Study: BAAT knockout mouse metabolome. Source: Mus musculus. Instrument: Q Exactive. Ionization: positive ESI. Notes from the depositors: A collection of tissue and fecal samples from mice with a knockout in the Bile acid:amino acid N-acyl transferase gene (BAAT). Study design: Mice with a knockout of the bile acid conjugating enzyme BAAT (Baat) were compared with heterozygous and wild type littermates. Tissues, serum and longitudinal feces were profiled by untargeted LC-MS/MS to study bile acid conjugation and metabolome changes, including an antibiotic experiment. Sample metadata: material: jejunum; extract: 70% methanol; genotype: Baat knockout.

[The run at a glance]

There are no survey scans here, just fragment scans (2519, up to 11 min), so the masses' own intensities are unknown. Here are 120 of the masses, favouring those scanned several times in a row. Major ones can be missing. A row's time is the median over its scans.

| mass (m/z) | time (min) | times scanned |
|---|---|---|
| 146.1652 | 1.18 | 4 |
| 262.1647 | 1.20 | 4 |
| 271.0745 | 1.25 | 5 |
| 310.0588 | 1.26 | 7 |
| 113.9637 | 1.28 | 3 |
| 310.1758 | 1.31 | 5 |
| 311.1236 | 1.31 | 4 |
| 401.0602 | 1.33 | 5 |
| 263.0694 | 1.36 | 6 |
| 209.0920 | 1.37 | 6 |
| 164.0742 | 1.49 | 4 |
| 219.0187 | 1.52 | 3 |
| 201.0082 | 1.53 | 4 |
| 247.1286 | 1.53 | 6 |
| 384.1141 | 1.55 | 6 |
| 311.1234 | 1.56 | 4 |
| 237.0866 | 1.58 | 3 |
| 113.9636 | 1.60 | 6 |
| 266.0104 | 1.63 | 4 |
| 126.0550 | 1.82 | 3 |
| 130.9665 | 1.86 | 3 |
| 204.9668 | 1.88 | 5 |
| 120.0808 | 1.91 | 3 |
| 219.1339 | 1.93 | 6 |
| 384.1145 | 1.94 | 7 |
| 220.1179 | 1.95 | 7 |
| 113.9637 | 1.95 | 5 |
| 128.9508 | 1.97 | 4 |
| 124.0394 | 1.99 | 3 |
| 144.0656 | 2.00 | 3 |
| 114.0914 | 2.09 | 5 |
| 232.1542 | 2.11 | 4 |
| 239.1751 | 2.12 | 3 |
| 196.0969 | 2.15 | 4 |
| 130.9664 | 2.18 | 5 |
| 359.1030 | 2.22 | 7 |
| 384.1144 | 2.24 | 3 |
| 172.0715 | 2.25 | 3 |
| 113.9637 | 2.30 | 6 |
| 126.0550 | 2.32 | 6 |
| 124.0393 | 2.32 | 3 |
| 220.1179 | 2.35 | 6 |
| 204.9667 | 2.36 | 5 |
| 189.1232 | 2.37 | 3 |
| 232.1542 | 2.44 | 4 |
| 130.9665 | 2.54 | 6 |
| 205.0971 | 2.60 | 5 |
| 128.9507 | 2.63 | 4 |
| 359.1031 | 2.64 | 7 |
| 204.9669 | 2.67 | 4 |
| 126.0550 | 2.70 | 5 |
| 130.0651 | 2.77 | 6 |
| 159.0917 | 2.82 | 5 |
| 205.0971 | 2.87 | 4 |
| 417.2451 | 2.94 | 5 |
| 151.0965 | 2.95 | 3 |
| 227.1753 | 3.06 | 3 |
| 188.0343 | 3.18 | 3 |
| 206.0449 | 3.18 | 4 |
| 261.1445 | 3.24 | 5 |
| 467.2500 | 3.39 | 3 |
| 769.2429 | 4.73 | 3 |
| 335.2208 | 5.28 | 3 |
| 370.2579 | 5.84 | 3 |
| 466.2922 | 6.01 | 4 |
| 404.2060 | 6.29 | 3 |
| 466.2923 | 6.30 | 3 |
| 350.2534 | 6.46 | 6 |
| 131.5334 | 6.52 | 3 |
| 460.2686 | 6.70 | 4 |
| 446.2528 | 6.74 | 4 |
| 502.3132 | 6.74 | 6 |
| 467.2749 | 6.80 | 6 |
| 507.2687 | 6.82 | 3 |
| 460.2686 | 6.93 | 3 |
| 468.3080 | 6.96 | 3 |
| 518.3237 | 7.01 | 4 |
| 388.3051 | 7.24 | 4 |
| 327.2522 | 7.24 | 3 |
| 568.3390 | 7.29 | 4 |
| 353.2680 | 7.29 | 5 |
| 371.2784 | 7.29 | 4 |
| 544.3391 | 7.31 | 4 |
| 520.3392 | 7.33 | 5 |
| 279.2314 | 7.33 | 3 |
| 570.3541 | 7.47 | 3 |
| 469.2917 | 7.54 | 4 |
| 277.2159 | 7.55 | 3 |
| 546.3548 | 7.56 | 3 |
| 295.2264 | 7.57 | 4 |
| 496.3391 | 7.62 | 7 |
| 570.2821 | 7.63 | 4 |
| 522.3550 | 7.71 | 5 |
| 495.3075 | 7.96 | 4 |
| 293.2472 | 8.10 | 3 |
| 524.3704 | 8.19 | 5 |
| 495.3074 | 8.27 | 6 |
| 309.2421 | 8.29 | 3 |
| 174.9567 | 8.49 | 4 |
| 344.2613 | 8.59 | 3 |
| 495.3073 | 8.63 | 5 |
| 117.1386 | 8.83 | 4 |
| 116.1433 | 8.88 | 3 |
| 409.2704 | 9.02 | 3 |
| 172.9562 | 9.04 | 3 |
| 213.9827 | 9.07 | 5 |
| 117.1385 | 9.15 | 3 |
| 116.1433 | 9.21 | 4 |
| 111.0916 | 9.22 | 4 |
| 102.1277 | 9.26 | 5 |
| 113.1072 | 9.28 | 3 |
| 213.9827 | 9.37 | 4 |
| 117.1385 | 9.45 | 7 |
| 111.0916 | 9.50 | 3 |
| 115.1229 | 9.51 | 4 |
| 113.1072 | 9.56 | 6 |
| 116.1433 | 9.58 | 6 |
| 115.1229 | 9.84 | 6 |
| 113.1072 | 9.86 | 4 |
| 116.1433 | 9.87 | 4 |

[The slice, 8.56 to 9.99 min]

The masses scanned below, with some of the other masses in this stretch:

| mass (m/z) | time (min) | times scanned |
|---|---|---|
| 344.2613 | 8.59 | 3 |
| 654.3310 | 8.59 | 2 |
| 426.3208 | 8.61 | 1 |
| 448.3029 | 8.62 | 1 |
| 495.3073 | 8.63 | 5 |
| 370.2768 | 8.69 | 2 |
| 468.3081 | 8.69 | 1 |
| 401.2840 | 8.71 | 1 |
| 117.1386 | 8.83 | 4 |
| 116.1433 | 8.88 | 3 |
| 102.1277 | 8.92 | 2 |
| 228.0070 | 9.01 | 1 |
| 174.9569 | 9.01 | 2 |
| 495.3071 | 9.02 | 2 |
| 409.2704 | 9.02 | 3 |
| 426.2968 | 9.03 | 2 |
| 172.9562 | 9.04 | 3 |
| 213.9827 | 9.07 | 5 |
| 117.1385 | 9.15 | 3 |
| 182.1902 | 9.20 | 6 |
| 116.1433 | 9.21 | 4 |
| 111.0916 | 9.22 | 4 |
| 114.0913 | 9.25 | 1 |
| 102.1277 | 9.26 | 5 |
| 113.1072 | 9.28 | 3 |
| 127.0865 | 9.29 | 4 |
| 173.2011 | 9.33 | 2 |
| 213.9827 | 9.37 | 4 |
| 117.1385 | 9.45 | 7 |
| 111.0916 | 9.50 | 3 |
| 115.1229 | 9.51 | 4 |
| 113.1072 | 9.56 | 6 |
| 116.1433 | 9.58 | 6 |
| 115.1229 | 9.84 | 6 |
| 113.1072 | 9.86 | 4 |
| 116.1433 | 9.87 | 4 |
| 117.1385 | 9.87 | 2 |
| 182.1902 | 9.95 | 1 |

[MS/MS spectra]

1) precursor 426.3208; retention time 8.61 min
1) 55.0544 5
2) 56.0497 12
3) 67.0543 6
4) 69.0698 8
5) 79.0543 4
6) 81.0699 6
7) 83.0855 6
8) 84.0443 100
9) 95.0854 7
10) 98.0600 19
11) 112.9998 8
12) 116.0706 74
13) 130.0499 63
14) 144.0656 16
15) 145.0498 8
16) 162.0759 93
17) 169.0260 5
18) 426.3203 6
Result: Assigned ions: 162.0759 C6H12NO4+, 116.0706 C5H10NO2+, 84.0443 C4H6NO+. The ion is C24H44NO5+.

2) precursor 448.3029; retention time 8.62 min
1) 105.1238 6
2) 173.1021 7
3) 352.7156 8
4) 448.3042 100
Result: The ion is C24H43NNaO5+. Another ion of the same compound would help confirm this.

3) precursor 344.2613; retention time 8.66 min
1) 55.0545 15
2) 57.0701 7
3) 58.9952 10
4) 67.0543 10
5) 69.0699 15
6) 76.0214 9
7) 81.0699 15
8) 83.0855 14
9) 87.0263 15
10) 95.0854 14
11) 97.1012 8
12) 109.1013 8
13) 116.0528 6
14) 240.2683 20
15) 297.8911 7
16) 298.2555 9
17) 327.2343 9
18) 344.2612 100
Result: Assigned ions: 240.2683 C16H34N+, 69.0699 C5H9+. Likely formula C19H37NO2S ([M+H]+, ion C19H38NO2S+). Class: Carboxylic acids and derivatives.
Possible structures for C19H37NO2S [M+H]+ (probability): CCCCCCCCCCCCCCCC1NC(C(=O)O)CS1 (in silico), p=0.21 | other, p=0.79

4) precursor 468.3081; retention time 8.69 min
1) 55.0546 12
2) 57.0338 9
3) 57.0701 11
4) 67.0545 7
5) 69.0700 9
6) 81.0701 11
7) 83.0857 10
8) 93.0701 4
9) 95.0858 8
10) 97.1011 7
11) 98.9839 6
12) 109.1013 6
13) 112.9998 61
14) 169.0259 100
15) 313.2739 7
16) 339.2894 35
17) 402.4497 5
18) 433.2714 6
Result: Likely formula C22H43O7P ([M+NH4]+, ion C22H47NO7P+). Class: Glycerophospholipids.
Possible structures for C22H43O7P [M+NH4]+ (probability): CCCCCCCCC=CCCCCCCCC(=O)OCC(O)COP(=O)(O)OC, p=0.46 | CCCCCCCCC=CCCCCCCCC(=O)OC(CO)COP(=O)(O)OC, p=0.10 | other, p=0.44

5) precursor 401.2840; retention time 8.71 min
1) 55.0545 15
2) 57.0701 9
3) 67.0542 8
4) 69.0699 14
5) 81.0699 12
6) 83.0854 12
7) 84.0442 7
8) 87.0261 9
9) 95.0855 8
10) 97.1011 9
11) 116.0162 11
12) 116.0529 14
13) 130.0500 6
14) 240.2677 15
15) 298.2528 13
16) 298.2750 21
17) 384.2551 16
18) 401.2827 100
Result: Assigned ions: 384.2551 C21H38NO3S+, 298.2750 C18H36NO2+, 55.0545 C4H7+. Likely formula C21H40N2O3S ([M+H]+, ion C21H41N2O3S+).
Possible structures for C21H40N2O3S [M+H]+ (probability): CCCCCCCCCCCCCCCC1NC(C(=O)NCC(=O)O)CS1 (in silico), p=0.19 | other, p=0.81

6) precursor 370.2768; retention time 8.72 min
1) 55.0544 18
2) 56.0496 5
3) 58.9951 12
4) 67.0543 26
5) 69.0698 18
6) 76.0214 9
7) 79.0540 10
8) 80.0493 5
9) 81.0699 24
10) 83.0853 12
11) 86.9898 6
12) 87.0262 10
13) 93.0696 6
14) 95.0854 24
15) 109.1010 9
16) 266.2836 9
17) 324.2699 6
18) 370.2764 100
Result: Best ion formula, uncertain: C21H40NO2S+.
Possible structures for C21H39NO2S [M+H]+ (probability): CCCCCCCCC=CCCCCCCCC1NC(C(=O)O)CS1 (in silico), p=0.16 | other, p=0.84

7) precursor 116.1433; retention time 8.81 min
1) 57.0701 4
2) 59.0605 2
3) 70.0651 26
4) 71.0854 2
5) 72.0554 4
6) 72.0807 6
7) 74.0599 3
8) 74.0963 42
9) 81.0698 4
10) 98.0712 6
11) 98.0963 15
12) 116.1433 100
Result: Precursor loses C3H6 to 74.0963. The ion is C7H18N+. This scan alone may not settle the call.

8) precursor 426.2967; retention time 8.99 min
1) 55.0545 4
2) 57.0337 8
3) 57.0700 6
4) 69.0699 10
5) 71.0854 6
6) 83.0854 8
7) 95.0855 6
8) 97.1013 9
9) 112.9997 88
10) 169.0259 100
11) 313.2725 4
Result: Best ion formula, uncertain: C20H45NO6P+. Another ion of the same compound would help confirm this.

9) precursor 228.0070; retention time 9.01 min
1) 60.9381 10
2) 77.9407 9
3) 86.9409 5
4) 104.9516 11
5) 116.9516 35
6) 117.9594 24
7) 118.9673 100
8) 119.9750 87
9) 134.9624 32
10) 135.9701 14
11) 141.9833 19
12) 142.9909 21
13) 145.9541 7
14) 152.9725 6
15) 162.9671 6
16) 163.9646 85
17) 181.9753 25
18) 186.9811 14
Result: Likely inorganic or metal-containing ion.

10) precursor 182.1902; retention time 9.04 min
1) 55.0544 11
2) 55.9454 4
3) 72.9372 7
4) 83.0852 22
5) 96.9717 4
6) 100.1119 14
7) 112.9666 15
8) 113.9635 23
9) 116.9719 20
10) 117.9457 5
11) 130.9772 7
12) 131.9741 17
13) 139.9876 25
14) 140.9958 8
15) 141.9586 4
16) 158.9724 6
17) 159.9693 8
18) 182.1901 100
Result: Assigned ions: 100.1119 C6H14N+, 83.0852 C6H11+. The ion is C12H24N+.

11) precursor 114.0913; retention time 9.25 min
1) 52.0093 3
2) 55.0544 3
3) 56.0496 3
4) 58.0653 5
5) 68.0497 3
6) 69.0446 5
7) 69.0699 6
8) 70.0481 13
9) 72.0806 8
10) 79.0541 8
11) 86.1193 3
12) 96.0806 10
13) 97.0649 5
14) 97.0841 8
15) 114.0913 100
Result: Precursor loses H2O to 96.0806, H2O + NH3 to 79.0541, C2H2O to 72.0806, CH3NO to 69.0699. Assigned product ions: 97.0649 C6H9O+, 96.0806 C6H10N+, 79.0541 C6H7+, 72.0806 C4H10N+, 69.0699 C5H9+, 58.0653 C3H8N+. The ion is C6H12NO+.
Possible structures (probability): Caprolactam, OC1=NCCCCC1 as [M+H]+, p=0.38 | Aminocaproic acid, NCCCCCC(=O)O as [M+H-H2O]+, p=0.04 | other, p=0.58

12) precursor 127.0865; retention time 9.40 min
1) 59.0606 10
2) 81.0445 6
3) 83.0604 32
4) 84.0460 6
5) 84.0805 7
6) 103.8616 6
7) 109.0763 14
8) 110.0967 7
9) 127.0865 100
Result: Fragment formulas: 109.0763 C6H9N2+, 84.0805 C5H10N+, 83.0604 C4H7N2+, 59.0606 C2H7N2+. The ion is C6H11N2O+.

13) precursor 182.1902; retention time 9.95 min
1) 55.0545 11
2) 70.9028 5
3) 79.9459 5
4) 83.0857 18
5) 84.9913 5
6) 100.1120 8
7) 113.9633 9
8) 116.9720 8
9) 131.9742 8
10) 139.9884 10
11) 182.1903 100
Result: The ion is C12H24N+.

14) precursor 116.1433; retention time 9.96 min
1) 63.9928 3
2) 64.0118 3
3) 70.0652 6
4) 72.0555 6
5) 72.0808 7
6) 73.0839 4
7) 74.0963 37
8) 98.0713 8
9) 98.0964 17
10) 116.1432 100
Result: Precursor loses C3H6 to 74.0963. Peaks explained: 74.0963 C4H12N+, 72.0808 C4H10N+. Likely formula C7H17N ([M+H]+, ion C7H18N+).

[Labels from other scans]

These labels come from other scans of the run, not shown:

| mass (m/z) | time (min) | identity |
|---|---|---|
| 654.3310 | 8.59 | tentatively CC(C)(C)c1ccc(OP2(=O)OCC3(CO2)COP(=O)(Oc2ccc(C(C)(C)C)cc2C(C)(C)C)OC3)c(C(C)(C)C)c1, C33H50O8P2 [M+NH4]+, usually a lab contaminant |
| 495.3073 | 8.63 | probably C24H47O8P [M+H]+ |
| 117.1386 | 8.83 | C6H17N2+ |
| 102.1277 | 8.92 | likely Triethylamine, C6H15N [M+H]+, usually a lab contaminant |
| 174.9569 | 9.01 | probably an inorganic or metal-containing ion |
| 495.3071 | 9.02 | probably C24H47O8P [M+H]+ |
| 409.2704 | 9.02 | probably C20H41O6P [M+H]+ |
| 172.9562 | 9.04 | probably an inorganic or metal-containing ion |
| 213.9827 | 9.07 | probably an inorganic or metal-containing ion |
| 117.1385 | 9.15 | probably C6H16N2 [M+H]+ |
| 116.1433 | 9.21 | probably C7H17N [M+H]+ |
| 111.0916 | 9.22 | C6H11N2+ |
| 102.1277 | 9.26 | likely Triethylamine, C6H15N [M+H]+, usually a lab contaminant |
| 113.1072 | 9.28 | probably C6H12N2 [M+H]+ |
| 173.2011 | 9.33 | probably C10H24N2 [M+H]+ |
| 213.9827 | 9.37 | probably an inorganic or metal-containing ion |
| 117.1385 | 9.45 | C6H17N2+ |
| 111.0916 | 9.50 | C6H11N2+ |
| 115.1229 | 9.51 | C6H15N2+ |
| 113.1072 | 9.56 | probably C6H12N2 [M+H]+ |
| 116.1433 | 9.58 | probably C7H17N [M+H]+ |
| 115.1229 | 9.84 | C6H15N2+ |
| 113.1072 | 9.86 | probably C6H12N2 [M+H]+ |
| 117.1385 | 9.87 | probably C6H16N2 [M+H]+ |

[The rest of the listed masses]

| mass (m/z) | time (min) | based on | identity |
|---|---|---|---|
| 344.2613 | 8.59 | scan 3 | probably C19H37NO2S [M+H]+ |
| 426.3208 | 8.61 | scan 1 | C24H44NO5+ |
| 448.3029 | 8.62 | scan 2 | probably C24H43NNaO5+ |
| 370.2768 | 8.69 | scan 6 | tentatively C21H40NO2S+ |
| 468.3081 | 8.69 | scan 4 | probably C22H43O7P [M+NH4]+ |
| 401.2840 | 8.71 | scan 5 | probably C21H40N2O3S [M+H]+ |
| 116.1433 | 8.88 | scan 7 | probably C7H18N+ |
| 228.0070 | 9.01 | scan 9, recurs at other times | probably an inorganic or metal-containing ion (perhaps background, or a peak's tail) |
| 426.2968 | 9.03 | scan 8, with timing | probably [M+NH4]+ of the molecule that gives 409.2704 (C20H41O6P) |
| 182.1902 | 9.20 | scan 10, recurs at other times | probably C12H24N+ (perhaps background, or a peak's tail) |
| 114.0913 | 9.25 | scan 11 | C6H12NO+ |
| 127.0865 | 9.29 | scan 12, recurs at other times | C6H11N2O+ (perhaps background, or a peak's tail) |
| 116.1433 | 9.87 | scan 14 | probably C7H17N [M+H]+ |
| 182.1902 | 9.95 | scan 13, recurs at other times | probably C12H24N+ (perhaps background, or a peak's tail) |

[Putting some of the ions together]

- At 9.02 min, 2 masses probably come from one molecule, C20H41O6P: 409.2704 [M+H]+ and 426.2968 [M+NH4]+.